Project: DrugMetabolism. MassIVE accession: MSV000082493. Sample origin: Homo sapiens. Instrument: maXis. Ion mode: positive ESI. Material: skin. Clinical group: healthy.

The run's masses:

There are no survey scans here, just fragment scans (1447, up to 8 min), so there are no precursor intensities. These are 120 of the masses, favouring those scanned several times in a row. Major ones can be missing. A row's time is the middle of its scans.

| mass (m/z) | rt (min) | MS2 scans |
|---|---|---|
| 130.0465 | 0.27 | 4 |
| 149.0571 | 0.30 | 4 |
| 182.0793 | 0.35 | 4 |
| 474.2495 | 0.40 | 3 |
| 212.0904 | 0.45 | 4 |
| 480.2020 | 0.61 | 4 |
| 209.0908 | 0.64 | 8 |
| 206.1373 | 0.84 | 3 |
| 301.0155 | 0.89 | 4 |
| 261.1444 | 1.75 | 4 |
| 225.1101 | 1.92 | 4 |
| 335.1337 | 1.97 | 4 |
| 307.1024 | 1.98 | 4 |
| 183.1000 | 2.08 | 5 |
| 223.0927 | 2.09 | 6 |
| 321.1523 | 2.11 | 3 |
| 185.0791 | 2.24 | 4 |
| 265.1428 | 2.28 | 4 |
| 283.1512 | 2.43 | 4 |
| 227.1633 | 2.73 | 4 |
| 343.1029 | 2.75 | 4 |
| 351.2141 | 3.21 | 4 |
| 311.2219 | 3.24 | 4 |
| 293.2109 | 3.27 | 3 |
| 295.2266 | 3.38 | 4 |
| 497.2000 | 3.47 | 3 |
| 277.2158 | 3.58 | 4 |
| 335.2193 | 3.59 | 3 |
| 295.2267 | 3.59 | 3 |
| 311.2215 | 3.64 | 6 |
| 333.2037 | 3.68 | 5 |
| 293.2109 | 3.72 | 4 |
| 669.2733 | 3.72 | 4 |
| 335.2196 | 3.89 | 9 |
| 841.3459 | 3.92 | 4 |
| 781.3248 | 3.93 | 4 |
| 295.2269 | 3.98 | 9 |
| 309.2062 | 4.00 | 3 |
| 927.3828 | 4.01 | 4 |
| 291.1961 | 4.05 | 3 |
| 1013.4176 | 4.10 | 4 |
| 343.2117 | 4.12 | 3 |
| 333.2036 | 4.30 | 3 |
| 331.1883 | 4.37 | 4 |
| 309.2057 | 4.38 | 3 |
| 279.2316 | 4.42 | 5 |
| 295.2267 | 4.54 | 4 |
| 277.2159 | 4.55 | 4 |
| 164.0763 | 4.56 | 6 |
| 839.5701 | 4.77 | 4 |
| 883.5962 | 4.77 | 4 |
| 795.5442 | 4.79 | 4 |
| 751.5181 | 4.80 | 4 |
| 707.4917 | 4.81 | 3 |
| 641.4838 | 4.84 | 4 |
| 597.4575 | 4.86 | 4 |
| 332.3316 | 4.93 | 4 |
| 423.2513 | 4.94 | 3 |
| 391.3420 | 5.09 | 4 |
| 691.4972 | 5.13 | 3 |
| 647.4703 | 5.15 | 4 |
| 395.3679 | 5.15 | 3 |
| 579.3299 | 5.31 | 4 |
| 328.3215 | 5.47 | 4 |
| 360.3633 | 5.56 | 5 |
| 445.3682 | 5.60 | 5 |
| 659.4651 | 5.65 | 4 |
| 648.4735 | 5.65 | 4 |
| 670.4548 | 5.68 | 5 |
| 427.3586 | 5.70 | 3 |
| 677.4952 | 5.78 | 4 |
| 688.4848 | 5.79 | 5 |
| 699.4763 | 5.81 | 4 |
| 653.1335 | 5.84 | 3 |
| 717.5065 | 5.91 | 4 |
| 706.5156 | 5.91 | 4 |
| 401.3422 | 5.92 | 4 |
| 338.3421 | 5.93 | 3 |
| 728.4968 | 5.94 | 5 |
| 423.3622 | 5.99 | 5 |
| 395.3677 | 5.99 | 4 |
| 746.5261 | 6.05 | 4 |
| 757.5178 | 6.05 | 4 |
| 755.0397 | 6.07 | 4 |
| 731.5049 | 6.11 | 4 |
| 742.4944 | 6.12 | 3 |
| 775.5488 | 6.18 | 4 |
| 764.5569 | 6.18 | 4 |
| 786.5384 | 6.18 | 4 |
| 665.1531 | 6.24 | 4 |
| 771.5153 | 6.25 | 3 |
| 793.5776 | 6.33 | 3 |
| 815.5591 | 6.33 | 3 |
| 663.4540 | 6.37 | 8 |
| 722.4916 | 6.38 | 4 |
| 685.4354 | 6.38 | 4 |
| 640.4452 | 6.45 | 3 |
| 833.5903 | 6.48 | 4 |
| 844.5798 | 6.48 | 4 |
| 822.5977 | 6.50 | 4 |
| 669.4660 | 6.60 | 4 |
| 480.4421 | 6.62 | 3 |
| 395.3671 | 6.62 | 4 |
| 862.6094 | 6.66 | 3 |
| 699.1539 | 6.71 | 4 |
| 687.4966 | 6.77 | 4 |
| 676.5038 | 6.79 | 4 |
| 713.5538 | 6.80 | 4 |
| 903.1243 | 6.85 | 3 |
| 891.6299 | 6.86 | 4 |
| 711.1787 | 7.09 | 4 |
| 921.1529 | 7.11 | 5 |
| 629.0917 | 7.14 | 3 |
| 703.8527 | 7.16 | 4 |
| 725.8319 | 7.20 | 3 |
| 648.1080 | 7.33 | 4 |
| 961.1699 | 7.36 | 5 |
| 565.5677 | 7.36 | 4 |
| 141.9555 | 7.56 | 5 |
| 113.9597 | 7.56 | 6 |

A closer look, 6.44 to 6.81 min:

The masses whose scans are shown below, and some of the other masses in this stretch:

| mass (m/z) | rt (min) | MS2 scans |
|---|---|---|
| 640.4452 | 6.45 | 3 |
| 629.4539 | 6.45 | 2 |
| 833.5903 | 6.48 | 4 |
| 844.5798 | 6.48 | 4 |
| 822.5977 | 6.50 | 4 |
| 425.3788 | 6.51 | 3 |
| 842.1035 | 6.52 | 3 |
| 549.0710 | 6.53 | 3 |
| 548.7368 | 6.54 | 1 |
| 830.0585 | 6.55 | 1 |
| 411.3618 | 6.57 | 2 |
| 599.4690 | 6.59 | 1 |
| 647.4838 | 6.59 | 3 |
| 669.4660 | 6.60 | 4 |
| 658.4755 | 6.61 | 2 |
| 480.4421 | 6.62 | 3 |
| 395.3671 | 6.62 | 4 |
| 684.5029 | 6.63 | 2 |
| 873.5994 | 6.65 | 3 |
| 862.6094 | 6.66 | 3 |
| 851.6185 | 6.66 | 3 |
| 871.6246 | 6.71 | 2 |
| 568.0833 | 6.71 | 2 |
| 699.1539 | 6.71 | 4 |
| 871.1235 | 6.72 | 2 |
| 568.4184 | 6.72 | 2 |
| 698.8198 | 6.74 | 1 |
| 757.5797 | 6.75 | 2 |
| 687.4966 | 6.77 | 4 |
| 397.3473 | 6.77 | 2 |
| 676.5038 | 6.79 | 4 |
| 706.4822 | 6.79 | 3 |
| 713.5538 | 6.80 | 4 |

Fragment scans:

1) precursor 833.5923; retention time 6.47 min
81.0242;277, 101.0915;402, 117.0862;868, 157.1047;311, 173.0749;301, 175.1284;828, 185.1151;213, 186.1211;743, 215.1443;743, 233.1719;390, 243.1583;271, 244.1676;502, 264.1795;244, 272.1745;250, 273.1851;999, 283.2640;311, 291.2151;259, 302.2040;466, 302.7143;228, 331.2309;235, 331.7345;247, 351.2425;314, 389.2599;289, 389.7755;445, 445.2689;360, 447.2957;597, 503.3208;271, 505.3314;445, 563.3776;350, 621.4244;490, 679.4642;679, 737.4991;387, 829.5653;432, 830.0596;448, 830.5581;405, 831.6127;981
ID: Ion formula probably C48H83NO8P+. What was isolated is the M+1 isotope of that ion.

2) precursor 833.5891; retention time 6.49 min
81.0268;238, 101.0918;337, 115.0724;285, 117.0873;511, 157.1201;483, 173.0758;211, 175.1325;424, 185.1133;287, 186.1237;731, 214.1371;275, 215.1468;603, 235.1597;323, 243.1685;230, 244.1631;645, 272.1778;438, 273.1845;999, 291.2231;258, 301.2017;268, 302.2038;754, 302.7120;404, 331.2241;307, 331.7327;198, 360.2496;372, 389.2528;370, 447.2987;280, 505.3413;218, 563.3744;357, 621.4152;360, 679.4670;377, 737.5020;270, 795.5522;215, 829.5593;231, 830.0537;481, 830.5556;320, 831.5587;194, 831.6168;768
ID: A weak lead: PC 40:7, C48H82NO8P, [M+H]+. What was isolated is the M+1 isotope of that ion. Confidence 0.56.

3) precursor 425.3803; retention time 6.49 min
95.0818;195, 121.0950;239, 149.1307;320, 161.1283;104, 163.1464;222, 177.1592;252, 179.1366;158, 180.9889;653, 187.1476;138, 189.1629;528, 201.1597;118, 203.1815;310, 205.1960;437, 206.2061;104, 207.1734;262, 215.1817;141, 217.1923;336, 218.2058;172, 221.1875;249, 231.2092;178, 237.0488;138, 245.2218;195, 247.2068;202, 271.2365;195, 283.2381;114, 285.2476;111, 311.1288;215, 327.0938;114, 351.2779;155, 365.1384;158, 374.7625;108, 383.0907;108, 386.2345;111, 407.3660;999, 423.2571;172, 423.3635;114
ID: Ion formula probably C30H49O+.

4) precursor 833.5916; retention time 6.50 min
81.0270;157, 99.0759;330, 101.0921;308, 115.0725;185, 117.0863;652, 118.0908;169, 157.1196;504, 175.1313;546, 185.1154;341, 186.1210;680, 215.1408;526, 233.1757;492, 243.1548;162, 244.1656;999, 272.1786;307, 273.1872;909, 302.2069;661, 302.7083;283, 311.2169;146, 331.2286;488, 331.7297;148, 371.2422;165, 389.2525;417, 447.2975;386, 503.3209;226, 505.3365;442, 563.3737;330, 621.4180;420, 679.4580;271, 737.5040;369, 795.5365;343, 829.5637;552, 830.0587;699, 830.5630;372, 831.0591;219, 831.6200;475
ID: Ion formula probably C48H83NO8P+. What was isolated is the M+1 isotope of that ion.

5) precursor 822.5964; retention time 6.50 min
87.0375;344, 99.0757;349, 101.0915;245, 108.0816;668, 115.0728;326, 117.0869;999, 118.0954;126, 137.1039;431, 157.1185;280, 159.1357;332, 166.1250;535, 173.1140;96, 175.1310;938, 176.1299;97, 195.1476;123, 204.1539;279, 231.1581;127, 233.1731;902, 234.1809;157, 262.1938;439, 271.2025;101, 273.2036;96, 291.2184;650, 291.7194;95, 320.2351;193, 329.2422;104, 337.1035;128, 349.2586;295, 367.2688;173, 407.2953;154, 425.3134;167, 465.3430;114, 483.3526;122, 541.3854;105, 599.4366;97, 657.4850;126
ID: By mass alone: 118.0954 C4H12N3O+, 108.0816 C7H10N+. No formula scored well. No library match.

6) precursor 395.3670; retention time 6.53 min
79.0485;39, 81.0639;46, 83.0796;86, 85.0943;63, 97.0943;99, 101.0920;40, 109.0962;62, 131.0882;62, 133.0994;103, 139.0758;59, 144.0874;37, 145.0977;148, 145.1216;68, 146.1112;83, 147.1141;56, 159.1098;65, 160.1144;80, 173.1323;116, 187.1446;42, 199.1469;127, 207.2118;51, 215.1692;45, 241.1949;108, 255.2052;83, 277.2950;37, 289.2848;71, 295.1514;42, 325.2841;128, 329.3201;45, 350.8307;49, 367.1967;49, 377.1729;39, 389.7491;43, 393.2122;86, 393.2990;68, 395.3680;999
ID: Ion formula probably C29H47+. A better scan would help confirm this.

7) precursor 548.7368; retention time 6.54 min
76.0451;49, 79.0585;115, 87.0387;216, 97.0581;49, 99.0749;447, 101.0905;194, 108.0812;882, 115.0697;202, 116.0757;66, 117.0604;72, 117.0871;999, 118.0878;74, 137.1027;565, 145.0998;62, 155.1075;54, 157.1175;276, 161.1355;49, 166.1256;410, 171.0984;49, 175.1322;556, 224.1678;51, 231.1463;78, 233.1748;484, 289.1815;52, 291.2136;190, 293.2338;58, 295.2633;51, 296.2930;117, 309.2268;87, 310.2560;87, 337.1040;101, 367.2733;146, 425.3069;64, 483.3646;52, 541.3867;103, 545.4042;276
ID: By mass alone: 155.1075 C9H15O2+, 108.0812 C7H10N+. No formula scored well. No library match.

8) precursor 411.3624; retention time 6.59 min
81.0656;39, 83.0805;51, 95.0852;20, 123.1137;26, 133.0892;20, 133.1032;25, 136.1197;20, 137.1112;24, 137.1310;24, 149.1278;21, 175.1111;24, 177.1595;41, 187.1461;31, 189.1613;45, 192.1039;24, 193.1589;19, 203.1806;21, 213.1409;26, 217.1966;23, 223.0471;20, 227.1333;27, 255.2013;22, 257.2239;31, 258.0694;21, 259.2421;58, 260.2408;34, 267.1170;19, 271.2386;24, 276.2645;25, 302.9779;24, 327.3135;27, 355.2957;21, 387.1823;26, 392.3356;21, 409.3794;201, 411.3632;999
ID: Ion formula probably C29H47O+. May be an in-source fragment.

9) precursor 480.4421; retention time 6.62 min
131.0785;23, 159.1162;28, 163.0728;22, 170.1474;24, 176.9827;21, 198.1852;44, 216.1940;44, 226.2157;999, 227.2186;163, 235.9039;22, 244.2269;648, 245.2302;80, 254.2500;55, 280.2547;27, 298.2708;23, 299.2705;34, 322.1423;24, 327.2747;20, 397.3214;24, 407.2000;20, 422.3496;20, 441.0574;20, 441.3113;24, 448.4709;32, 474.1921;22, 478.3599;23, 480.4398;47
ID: Ion formula probably C30H58NO3+. A better scan would help confirm this. Confidence 0.74.
Annotated peaks:
  m/z 198.1852 C12H24NO+
  m/z 216.1940 C12H26NO2+
  m/z 226.2157 C14H28NO+
  m/z 244.2269 C14H30NO2+
  m/z 480.4398 C30H58NO3+ precursor

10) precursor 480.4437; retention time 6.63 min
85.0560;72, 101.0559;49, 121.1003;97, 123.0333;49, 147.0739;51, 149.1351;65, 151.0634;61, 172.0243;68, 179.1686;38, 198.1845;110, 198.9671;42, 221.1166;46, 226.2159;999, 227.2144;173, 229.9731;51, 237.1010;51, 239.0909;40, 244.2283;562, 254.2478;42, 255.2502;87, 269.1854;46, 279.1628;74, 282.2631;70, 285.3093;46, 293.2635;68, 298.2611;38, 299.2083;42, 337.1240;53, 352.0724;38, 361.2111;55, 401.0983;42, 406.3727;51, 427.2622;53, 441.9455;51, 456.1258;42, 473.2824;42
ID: Ion formula C30H58NO3+; adduct and structure open. A better scan would help confirm this. Confidence 0.96.
Annotated peaks:
  m/z 121.1003 C9H13+
  m/z 198.1845 C12H24NO+
  m/z 226.2159 C14H28NO+
  m/z 244.2283 C14H30NO2+
  m/z 254.2478 C16H32NO+

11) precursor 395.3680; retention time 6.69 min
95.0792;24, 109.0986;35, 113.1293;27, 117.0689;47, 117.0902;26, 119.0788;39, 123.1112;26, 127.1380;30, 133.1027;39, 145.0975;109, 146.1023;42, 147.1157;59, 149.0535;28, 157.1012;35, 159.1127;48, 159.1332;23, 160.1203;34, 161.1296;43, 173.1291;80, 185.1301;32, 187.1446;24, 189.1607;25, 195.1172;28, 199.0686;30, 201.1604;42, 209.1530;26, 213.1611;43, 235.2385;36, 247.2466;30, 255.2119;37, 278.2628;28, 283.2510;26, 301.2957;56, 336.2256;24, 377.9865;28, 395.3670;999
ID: Ion formula probably C29H47+.

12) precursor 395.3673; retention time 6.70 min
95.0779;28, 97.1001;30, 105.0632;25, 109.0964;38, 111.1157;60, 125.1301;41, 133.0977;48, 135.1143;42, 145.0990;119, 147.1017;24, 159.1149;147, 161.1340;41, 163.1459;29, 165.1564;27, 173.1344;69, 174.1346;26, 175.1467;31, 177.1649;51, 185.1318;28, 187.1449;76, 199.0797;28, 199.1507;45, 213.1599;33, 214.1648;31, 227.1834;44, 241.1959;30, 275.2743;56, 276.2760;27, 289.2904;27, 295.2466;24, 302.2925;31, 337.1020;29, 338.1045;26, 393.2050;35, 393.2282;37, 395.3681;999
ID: Ion formula probably C29H47+.

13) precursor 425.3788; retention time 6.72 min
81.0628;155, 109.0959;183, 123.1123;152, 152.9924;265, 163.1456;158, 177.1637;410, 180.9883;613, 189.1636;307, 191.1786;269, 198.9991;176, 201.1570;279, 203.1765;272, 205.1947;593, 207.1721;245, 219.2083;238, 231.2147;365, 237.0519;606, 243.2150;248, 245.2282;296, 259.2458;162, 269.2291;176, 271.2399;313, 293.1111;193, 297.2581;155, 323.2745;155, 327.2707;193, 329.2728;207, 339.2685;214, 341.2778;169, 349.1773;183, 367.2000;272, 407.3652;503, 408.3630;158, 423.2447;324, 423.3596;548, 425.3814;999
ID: Mass differences fit H2O to 407.3652. No formula scored well. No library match.

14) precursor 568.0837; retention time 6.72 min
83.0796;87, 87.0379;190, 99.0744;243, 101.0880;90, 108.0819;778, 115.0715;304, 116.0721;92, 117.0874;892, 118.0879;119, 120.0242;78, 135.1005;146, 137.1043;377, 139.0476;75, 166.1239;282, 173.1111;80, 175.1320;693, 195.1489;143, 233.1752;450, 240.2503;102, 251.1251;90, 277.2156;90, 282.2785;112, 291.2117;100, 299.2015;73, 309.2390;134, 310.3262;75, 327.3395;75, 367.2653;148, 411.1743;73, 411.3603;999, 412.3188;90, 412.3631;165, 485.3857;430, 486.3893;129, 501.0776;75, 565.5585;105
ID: By mass alone: 135.1005 C6H15O3+, 108.0819 C7H10N+. No formula scored well. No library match.

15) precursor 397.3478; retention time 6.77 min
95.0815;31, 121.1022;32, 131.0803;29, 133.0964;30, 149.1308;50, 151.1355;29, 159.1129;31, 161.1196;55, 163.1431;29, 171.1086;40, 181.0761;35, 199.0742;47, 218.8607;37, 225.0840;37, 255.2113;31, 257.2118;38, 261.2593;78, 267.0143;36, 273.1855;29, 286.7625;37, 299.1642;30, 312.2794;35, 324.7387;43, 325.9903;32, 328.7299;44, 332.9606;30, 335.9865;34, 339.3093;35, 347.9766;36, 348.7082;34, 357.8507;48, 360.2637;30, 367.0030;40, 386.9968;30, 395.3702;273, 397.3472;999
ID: Ion formula probably C28H45O+. A better scan would help confirm this.

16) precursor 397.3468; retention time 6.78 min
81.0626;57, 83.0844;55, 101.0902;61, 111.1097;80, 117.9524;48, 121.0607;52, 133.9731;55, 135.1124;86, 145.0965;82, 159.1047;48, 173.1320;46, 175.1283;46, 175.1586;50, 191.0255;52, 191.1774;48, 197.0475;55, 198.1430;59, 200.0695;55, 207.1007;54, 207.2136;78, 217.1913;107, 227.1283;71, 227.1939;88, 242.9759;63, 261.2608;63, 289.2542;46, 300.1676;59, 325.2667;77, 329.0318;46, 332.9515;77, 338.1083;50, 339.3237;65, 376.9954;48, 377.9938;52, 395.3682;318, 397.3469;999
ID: Ion formula probably C28H45O+. A better scan would help confirm this.

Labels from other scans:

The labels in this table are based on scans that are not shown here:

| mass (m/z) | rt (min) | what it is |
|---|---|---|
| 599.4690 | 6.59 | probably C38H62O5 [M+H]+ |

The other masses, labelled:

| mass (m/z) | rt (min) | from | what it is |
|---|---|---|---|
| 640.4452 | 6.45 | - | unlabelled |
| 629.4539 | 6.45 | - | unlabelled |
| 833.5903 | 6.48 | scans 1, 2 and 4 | perhaps an isotope peak of C48H83NO8P+ |
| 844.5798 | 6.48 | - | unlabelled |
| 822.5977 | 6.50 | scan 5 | unlabelled |
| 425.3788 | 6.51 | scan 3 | tentatively C30H49O+ |
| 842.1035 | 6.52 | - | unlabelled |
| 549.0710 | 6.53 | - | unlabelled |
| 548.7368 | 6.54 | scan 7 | unlabelled |
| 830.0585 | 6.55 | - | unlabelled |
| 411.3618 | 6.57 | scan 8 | tentatively C29H47O+ |
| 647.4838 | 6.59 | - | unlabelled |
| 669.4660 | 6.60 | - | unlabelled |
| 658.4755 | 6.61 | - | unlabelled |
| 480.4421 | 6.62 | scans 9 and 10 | tentatively C30H58NO3+ |
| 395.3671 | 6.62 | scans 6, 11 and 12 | tentatively C29H47+ |
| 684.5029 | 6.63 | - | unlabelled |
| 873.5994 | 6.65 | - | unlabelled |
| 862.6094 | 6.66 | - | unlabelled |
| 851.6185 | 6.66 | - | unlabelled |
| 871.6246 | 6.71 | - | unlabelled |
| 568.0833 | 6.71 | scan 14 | unlabelled |
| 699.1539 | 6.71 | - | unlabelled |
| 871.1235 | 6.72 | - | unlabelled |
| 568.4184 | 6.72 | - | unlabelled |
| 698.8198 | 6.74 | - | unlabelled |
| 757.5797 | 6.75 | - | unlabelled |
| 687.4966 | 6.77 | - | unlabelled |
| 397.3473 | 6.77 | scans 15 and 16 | tentatively C28H45O+ |
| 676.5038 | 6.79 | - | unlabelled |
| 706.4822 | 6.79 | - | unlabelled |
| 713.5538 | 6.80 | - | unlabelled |